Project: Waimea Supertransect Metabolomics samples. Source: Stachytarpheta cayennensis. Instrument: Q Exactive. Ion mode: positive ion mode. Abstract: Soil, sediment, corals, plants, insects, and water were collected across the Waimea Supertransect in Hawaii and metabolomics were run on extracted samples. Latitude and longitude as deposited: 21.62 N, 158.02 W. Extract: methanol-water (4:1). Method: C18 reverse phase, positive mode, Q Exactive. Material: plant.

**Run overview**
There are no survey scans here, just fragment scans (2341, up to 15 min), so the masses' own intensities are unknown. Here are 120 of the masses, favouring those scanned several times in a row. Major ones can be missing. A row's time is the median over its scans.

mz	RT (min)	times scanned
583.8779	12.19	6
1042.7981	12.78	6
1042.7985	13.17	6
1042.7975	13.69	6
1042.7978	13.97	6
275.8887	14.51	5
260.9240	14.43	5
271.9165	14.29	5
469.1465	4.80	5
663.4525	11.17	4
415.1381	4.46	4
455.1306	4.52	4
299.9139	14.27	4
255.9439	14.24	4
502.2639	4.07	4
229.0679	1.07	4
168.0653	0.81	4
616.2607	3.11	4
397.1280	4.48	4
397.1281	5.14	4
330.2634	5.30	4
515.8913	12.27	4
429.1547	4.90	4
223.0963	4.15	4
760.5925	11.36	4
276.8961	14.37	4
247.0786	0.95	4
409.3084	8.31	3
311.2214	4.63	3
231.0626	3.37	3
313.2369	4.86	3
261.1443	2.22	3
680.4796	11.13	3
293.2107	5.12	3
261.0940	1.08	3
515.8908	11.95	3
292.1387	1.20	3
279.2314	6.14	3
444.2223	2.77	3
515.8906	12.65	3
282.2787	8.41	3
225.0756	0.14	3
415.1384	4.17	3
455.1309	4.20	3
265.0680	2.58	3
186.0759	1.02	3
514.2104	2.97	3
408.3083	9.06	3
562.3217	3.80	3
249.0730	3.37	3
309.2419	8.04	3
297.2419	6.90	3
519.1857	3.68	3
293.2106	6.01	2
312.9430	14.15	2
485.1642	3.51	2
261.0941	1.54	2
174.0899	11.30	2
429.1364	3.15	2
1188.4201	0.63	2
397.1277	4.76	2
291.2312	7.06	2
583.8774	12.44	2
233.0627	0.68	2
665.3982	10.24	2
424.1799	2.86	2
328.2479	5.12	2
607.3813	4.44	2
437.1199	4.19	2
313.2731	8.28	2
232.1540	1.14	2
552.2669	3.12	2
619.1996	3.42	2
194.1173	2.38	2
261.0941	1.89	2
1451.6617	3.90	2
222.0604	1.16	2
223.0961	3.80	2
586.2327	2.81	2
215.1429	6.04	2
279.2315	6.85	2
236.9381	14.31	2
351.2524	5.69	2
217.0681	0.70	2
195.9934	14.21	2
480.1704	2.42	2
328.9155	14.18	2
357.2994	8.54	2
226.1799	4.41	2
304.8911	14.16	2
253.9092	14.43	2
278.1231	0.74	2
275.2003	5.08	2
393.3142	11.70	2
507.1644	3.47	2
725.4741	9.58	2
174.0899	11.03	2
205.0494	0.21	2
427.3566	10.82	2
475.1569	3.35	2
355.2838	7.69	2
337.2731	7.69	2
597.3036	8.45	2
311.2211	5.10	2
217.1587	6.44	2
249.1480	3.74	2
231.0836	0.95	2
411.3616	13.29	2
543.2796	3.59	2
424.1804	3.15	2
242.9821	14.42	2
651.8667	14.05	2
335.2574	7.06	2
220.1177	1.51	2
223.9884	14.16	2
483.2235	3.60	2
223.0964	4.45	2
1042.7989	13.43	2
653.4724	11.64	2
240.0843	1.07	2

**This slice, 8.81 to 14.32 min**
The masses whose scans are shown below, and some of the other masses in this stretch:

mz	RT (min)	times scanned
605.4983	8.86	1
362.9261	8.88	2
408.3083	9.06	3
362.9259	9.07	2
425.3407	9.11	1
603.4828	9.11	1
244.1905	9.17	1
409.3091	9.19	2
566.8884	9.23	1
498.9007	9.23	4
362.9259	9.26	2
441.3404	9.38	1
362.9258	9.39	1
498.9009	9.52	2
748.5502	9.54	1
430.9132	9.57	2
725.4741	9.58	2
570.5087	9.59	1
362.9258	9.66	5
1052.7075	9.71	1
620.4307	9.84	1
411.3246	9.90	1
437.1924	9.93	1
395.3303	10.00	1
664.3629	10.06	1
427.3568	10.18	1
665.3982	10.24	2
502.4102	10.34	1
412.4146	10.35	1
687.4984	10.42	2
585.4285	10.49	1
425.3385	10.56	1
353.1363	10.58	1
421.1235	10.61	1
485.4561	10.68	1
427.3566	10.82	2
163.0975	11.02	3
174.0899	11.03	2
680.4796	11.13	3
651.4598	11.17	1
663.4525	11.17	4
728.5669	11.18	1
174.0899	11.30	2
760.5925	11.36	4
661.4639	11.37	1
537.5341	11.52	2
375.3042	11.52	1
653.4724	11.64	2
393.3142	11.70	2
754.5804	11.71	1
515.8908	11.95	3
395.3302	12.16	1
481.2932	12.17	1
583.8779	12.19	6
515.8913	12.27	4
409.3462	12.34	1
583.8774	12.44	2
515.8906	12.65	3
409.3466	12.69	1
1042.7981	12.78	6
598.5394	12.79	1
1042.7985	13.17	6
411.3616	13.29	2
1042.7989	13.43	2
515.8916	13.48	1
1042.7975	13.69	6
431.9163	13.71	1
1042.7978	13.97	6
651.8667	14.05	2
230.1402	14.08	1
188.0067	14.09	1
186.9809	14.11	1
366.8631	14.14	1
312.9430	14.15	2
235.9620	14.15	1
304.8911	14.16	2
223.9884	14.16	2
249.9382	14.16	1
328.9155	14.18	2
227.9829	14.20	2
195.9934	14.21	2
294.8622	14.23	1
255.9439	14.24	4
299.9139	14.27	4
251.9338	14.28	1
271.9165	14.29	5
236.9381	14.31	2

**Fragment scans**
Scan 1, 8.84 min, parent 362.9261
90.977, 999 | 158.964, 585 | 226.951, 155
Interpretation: Reads as salt cluster ion.

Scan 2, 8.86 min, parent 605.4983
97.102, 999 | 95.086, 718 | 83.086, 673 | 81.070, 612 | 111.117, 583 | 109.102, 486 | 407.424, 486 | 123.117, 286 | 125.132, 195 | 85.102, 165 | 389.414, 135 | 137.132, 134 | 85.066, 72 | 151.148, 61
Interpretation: [M+H]+ of C34H68O8; a weak lead is CC(O)CCCCCCCCCCCCCCCCCCCCCCCC(O)CCOC1OC(CO)C(O)C(O)C1O or something close to it. Likely class: Fatty Acyls.
Annotated peaks:
- 81.070: C6H9+
- 83.086: C6H11+
- 85.066: C5H9O+
- 85.102: C6H13+
- 95.086: C7H11+
- 97.102: C7H13+
- 109.102: C8H13+
- 111.117: C8H15+
- 123.117: C9H15+
- 125.132: C9H17+
- 137.132: C10H17+
- 151.148: C11H19+
- 407.424: C28H55O+

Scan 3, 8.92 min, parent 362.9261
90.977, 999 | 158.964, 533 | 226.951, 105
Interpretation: Reads as salt cluster ion.

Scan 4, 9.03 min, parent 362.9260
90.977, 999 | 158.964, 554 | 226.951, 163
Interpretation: Reads as salt cluster ion.

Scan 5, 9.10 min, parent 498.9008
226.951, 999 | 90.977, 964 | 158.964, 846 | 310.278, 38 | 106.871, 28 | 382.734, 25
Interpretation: Reads as salt cluster ion.

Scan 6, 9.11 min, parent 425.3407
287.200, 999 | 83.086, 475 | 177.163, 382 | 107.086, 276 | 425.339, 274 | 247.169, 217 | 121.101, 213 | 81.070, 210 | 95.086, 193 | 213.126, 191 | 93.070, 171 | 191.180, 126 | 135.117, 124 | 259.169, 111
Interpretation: Composition C29H45O2+; not identified further.
Annotated peaks:
- 81.070: C6H9+
- 83.086: C6H11+
- 93.070: C7H9+
- 95.086: C7H11+
- 107.086: C8H11+
- 121.101: C9H13+
- 135.117: C10H15+
- 177.163: C13H21+
- 191.180: C14H23+
- 247.169: C16H23O2+
- 259.169: C17H23O2+
- 287.200: C19H27O2+
- 425.339: C29H45O2+ precursor

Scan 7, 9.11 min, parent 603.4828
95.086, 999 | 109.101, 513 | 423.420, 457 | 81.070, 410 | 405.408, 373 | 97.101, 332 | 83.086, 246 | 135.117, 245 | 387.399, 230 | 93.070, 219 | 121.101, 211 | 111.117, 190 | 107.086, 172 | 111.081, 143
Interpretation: Likely formula C34H66O8 ([M+H]+, ion C34H67O8+).
Annotated peaks:
- 81.070: C6H9+
- 83.086: C6H11+
- 93.070: C7H9+
- 95.086: C7H11+
- 97.101: C7H13+
- 107.086: C8H11+
- 109.101: C8H13+
- 111.081: C7H11O+
- 111.117: C8H15+
- 121.101: C9H13+
- 135.117: C10H15+
- 423.420: C28H55O2+

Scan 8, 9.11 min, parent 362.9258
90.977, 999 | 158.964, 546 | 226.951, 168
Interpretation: Reads as salt cluster ion.

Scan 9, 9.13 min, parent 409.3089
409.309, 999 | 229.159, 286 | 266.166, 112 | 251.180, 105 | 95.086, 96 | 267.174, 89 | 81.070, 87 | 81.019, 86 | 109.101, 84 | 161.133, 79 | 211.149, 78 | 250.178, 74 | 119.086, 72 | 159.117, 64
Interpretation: Tentative composition C28H41O2+. This scan alone may not settle the call.
Annotated peaks:
- 81.070: C6H9+
- 95.086: C7H11+
- 109.101: C8H13+
- 119.086: C9H11+
- 159.117: C12H15+
- 161.133: C12H17+
- 211.149: C16H19+
- 229.159: C16H21O+
- 251.180: C19H23+
- 266.166: C19H22O+•
- 267.174: C19H23O+
- 409.309: C28H41O2+ precursor

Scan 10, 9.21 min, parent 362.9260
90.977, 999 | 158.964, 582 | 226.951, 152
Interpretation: Reads as salt cluster ion.

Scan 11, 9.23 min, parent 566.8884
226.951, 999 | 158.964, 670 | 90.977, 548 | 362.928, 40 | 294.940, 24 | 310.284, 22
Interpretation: Reads as salt cluster ion.

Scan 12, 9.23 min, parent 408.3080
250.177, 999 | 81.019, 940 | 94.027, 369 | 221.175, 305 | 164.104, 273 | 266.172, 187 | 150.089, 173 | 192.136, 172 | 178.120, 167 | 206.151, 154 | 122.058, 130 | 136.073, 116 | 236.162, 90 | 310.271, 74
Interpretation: Formula candidates: C22H43NNaO4+ 0.08. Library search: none.

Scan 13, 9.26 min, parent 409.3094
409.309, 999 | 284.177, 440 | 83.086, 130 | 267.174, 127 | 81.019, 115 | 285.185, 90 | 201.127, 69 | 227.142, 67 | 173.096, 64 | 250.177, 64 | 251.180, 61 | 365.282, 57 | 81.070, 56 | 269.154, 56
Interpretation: Tentative composition C28H41O2+.
Annotated peaks:
- 81.070: C6H9+
- 83.086: C6H11+
- 173.096: C12H13O+
- 201.127: C14H17O+
- 251.180: C19H23+
- 269.154: C18H21O2+
- 284.177: C19H24O2+•
- 285.185: C19H25O2+
- 409.309: C28H41O2+ precursor
Structure candidates for C28H42O3 [M+H-H2O]+, most likely first:
- 5,8-Epidioxyergosta-6,9(11),22-trien-3-ol, CC(C)C(C)C=CC(C)C1CCC2C34C=CC5(CC(O)CCC5(C)C3=CCC12C)OO4, p=0.10
- none of these, p=0.90

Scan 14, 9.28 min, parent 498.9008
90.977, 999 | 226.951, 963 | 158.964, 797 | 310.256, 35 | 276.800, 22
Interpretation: Reads as salt cluster ion.

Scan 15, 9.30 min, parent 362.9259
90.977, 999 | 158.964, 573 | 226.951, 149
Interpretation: Reads as salt cluster ion.

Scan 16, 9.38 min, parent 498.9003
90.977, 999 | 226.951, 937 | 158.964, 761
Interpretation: Reads as salt cluster ion.

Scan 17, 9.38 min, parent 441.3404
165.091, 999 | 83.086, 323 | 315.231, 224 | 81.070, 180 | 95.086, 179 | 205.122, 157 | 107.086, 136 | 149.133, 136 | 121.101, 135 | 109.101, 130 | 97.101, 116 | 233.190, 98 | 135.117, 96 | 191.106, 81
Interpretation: Formula candidates: C26H49O3S+ 0.70. If C26H49O3S+: assigned ions: 233.190 C16H25O+, 205.122 C13H17O2+, 191.106 C12H15O2+, 165.091 C10H13O2+, 149.133 C11H17+, 135.117 C10H15+, 121.101 C9H13+, 109.101 C8H13+, 107.086 C8H11+, 97.101 C7H13+, 95.086 C7H11+, 83.086 C6H11+, 81.070 C6H9+. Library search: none.

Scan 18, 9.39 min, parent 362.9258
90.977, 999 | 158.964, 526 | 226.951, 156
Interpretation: Reads as salt cluster ion.

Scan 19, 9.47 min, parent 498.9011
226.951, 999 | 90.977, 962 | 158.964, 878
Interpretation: Reads as salt cluster ion.

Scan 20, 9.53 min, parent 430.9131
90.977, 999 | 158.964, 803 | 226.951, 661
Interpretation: Reads as salt cluster ion.

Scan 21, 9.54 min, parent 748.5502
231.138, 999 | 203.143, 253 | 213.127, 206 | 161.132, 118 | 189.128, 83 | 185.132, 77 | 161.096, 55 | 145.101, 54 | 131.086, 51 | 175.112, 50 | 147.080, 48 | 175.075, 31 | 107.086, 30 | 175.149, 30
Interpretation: Formula candidates: C47H74NO6+ 0.69; C40H79NO9P+ 0.12. If C47H74NO6+: fragment formulas: 231.138 C15H19O2+, 213.127 C15H17O+, 203.143 C14H19O+, 189.128 C13H17O+, 185.132 C14H17+, 175.112 C12H15O+, 161.132 C12H17+, 161.096 C11H13O+, 147.080 C10H11O+, 145.101 C11H13+, 131.086 C10H11+. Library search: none.

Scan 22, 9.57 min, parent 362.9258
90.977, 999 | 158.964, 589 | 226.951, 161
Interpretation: Reads as salt cluster ion.

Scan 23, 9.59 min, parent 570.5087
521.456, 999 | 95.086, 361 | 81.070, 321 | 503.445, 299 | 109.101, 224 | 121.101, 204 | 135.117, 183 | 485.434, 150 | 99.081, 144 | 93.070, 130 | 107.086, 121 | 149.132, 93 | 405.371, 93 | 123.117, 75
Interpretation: Likely formula C34H64O5 ([M+NH4]+, ion C34H68NO5+).
Annotated peaks:
- 81.070: C6H9+
- 93.070: C7H9+
- 95.086: C7H11+
- 99.081: C6H11O+
- 107.086: C8H11+
- 109.101: C8H13+
- 121.101: C9H13+
- 123.117: C9H15+
- 135.117: C10H15+
- 149.132: C11H17+
- 485.434: C33H57O2+
- 503.445: C33H59O3+
- 521.456: C33H61O4+

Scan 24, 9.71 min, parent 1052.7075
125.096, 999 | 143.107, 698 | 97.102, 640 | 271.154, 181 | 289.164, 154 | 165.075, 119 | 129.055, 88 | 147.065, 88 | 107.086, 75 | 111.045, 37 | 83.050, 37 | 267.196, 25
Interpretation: Low-mass fragments fit 143.107 C8H15O2+, 129.055 C6H9O3+, 125.096 C8H13O+, 107.086 C8H11+, 97.102 C7H13+. No confident formula. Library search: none.

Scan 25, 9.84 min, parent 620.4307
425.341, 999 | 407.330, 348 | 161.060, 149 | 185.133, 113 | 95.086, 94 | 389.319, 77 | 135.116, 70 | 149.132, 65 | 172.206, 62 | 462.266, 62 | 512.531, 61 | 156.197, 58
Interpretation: Tentative composition C39H58NO5+.
Annotated peaks:
- 95.086: C7H11+
- 135.116: C10H15+
- 149.132: C11H17+
- 161.060: C10H9O2+
- 172.206: C11H26N+
- 185.133: C14H17+
- 407.330: C29H43O+
- 425.341: C29H45O2+
- 462.266: C29H36NO4+

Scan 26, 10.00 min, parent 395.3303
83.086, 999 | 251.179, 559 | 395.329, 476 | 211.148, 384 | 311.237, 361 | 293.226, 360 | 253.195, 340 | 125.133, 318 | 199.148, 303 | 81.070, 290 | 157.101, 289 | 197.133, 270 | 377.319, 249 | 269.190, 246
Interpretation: Composition C28H43O+; not identified further. Likely class: Steroids and steroid derivatives.
Annotated peaks:
- 81.070: C6H9+
- 83.086: C6H11+
- 125.133: C9H17+
- 157.101: C12H13+
- 197.133: C15H17+
- 199.148: C15H19+
- 211.148: C16H19+
- 251.179: C19H23+
- 253.195: C19H25+
- 269.190: C19H25O+
- 293.226: C22H29+
- 311.237: C22H31O+ (loss of C6H12)
- 395.329: C28H43O+ precursor
Structure candidates for C28H42O [M+H]+, most likely first:
- CC(C)C(C)C=CC(C)C1CC=C2C3=C(CCC21C)C1(C)CCC(O)CC1=CC3, p=0.10
- none of these, p=0.90

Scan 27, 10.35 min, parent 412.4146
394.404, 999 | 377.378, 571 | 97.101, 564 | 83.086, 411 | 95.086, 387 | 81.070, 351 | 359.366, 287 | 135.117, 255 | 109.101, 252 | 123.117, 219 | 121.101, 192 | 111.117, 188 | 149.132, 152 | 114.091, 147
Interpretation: Likely formula C26H53NO2 ([M+H]+, ion C26H54NO2+). Likely class: Fatty Acyls.
Annotated peaks:
- 81.070: C6H9+
- 83.086: C6H11+
- 95.086: C7H11+
- 97.101: C7H13+
- 109.101: C8H13+
- 111.117: C8H15+
- 114.091: C6H12NO+
- 121.101: C9H13+
- 123.117: C9H15+
- 135.117: C10H15+
- 149.132: C11H17+
- 377.378: C26H49O+ (loss of H2O + NH3)
- 394.404: C26H52NO+ (loss of H2O)

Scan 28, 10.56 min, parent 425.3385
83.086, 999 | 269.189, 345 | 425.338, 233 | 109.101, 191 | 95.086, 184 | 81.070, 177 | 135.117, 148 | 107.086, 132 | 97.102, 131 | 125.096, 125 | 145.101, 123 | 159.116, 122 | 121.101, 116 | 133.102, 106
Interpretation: Tentative composition C27H46NaO2+. Another ion of the same compound would help confirm this.
Annotated peaks:
- 81.070: C6H9+
- 83.086: C6H11+
- 95.086: C7H11+
- 97.102: C7H13+
- 107.086: C8H11+
- 109.101: C8H13+
- 121.101: C9H13+
- 125.096: C8H13O+
- 133.102: C10H13+
- 135.117: C10H15+
- 145.101: C11H13+
- 159.116: C12H15+
- 425.338: C27H46NaO2+ precursor

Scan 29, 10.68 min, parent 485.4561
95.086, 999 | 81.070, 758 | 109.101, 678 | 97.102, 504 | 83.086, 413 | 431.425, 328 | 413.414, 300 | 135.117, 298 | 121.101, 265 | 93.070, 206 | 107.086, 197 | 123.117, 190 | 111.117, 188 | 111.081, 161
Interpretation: Likely formula C30H60O4 ([M+H]+, ion C30H61O4+).
Annotated peaks:
- 81.070: C6H9+
- 83.086: C6H11+
- 93.070: C7H9+
- 95.086: C7H11+
- 97.102: C7H13+
- 107.086: C8H11+
- 109.101: C8H13+
- 111.081: C7H11O+
- 111.117: C8H15+
- 121.101: C9H13+
- 123.117: C9H15+
- 135.117: C10H15+
- 413.414: C30H53+
- 431.425: C30H55O+ (loss of 3 H2O)
Structure candidates for C30H60O4 [M+H]+, most likely first:
- 2-[1,2,2-tris(2-hydroxyethyl)cyclodocosyl]ethanol, OCCC1(CCO)CCCCCCCCCCCCCCCCCCCCC1(CCO)CCO, p=0.20
- CC(O)CC(O)CCCCCCCCCCCCCCCCCCCCCCCCCC(=O)O (in silico), p=0.04
- none of these, p=0.76

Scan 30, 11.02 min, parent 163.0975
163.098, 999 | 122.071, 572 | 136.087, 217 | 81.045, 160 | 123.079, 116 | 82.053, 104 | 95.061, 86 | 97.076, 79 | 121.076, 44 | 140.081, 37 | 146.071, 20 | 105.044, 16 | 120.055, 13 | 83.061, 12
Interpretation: Composition C8H11N4+; not identified further.
Annotated peaks:
- 81.045: C4H5N2+ (loss of C4H6N2)
- 95.061: C5H7N2+ (loss of C3H4N2)
- 97.076: C5H9N2+ (loss of C3H2N2)
- 121.076: C7H9N2+ (loss of CH2N2)
- 122.071: C6H8N3+ (loss of C2H3N)
- 123.079: C6H9N3+•
- 136.087: C7H10N3+ (loss of HCN)
- 163.098: C8H11N4+ precursor

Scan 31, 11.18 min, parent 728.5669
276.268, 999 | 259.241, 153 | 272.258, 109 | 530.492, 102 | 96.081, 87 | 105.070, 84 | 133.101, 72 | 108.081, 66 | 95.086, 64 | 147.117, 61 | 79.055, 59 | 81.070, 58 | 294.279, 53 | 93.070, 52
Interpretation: Lipid HexCer 35:2;O3 (C41H77NO9, [M+H]+); chains and positions are not fixed.
Annotated peaks:
- 79.055: C6H7+
- 81.070: C6H9+
- 93.070: C7H9+
- 95.086: C7H11+
- 96.081: C6H10N+
- 105.070: C8H9+
- 108.081: C7H10N+
- 133.101: C10H13+
- 147.117: C11H15+
- 259.241: C19H31+
- 272.258: C16H34NO2+
- 276.268: C19H34N+
- 294.279: C19H36NO+

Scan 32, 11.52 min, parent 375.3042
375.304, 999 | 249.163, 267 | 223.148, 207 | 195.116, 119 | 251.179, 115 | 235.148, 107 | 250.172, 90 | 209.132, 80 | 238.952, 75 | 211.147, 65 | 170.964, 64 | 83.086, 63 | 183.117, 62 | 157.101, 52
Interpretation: Tentative composition C28H39+.
Annotated peaks:
- 83.086: C6H11+
- 157.101: C12H13+
- 183.117: C14H15+
- 195.116: C15H15+
- 209.132: C16H17+
- 211.147: C16H19+
- 223.148: C17H19+
- 235.148: C18H19+
- 249.163: C19H21+
- 250.172: C19H22+•
- 251.179: C19H23+
- 375.304: C28H39+ precursor

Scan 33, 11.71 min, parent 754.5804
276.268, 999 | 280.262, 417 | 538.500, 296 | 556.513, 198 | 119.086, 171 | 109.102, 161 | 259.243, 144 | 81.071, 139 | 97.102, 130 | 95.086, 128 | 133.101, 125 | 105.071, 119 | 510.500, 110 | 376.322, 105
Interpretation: Likely formula C43H79NO9 ([M+H]+, ion C43H80NO9+).
Annotated peaks:
- 81.071: C6H9+
- 95.086: C7H11+
- 97.102: C7H13+
- 105.071: C8H9+
- 109.102: C8H13+
- 119.086: C9H11+
- 133.101: C10H13+
- 259.243: C19H31+
- 276.268: C19H34N+
- 376.322: C24H42NO2+

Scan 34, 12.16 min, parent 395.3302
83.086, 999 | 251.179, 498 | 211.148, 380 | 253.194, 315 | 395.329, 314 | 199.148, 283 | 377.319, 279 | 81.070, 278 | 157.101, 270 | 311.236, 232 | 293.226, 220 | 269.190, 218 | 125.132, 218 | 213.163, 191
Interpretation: Composition C28H43O+; not identified further. Likely class: Steroids and steroid derivatives.
Annotated peaks:
- 81.070: C6H9+
- 83.086: C6H11+
- 125.132: C9H17+
- 157.101: C12H13+
- 199.148: C15H19+
- 211.148: C16H19+
- 213.163: C16H21+
- 251.179: C19H23+
- 253.194: C19H25+
- 269.190: C19H25O+
- 293.226: C22H29+
- 395.329: C28H43O+ precursor
Structure candidates for C28H42O [M+H]+, most likely first:
- CC(C)C(C)C=CC(C)C1CC=C2C3=C(CCC21C)C1(C)CCC(O)CC1=CC3, p=0.12
- none of these, p=0.88

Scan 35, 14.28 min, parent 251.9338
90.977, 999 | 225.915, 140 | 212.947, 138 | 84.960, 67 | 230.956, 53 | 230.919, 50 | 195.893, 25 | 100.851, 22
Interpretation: Reads as inorganic or metal-containing ion.

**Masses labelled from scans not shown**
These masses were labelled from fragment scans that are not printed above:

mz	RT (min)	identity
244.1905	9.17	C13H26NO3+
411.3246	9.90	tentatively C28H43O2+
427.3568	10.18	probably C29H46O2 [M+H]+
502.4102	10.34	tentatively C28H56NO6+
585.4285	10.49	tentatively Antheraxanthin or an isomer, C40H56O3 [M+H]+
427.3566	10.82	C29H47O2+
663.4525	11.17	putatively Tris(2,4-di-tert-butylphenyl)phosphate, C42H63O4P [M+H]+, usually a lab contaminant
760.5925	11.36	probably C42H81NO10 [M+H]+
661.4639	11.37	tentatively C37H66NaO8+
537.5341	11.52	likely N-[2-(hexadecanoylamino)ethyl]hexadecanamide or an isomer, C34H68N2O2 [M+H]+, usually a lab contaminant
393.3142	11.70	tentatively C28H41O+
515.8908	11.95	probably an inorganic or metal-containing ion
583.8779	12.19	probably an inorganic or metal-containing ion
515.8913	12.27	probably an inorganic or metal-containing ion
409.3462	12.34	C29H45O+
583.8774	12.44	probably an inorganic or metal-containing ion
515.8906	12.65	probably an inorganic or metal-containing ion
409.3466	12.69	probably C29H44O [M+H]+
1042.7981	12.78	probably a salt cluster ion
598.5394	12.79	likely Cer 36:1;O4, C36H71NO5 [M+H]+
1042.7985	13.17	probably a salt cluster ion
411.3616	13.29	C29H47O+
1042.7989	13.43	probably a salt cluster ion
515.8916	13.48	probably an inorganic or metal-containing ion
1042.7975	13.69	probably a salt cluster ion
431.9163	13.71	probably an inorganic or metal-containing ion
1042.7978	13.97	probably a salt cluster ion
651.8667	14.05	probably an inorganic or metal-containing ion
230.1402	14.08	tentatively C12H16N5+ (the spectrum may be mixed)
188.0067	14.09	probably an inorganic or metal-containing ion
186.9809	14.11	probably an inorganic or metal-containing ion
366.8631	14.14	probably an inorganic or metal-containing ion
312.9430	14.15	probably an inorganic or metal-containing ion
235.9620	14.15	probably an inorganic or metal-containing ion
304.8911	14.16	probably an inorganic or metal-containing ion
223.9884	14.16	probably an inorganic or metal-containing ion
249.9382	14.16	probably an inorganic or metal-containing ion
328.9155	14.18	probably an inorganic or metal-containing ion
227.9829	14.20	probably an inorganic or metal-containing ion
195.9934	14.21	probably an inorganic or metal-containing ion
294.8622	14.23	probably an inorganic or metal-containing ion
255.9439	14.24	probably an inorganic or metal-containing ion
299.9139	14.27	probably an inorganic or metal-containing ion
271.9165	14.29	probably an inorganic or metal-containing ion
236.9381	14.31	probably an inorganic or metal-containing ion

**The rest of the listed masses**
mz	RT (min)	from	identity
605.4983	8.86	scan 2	tentatively CC(O)CCCCCCCCCCCCCCCCCCCCCCCC(O)CCOC1OC(CO)C(O)C(O)C1O or an isomer, C34H68O8 [M+H]+
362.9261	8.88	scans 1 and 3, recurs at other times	probably a salt cluster ion (perhaps background, or a peak's tail)
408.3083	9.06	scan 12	unknown
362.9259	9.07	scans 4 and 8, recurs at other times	probably a salt cluster ion (perhaps background, or a peak's tail)
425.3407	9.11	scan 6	C29H45O2+
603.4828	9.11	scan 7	probably C34H66O8 [M+H]+
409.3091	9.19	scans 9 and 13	tentatively C28H41O2+
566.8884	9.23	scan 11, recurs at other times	probably a salt cluster ion (perhaps background, or a peak's tail)
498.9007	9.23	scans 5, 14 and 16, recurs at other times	probably a salt cluster ion (perhaps background, or a peak's tail)
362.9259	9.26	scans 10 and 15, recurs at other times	probably a salt cluster ion (perhaps background, or a peak's tail)
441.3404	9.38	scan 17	unknown
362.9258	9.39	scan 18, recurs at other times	probably a salt cluster ion (perhaps background, or a peak's tail)
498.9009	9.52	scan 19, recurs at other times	probably a salt cluster ion (perhaps background, or a peak's tail)
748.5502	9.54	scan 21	unknown
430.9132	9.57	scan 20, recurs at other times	probably a salt cluster ion (perhaps background, or a peak's tail)
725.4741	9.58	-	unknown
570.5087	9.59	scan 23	probably C34H64O5 [M+NH4]+
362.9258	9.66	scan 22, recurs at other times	probably a salt cluster ion (perhaps background, or a peak's tail)
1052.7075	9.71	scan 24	unknown
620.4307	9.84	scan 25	tentatively C39H58NO5+
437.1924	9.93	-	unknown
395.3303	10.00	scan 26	C28H43O+
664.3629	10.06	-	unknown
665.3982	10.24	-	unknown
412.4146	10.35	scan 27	probably C26H53NO2 [M+H]+
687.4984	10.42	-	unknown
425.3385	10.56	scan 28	tentatively C27H46NaO2+
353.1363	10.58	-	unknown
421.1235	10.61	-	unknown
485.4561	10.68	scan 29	probably C30H60O4 [M+H]+
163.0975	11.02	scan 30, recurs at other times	C8H11N4+ (perhaps background, or a peak's tail)
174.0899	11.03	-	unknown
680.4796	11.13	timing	probably [M+NH4]+ of the molecule that gives 663.4525 (putatively Tris(2,4-di-tert-butylphenyl)phosphate), usually a lab contaminant
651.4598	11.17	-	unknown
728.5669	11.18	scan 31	HexCer 35:2;O3, C41H77NO9 [M+H]+
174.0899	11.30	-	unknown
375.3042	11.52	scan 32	tentatively C28H39+
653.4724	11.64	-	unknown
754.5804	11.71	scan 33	probably C43H79NO9 [M+H]+
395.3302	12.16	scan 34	C28H43O+
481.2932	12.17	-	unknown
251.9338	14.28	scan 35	probably an inorganic or metal-containing ion

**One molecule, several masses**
- At 11.17 min, 2 masses probably come from one molecule, putatively Tris(2,4-di-tert-butylphenyl)phosphate (C42H63O4P), usually a lab contaminant: 663.4525 [M+H]+ and 680.4796 [M+NH4]+.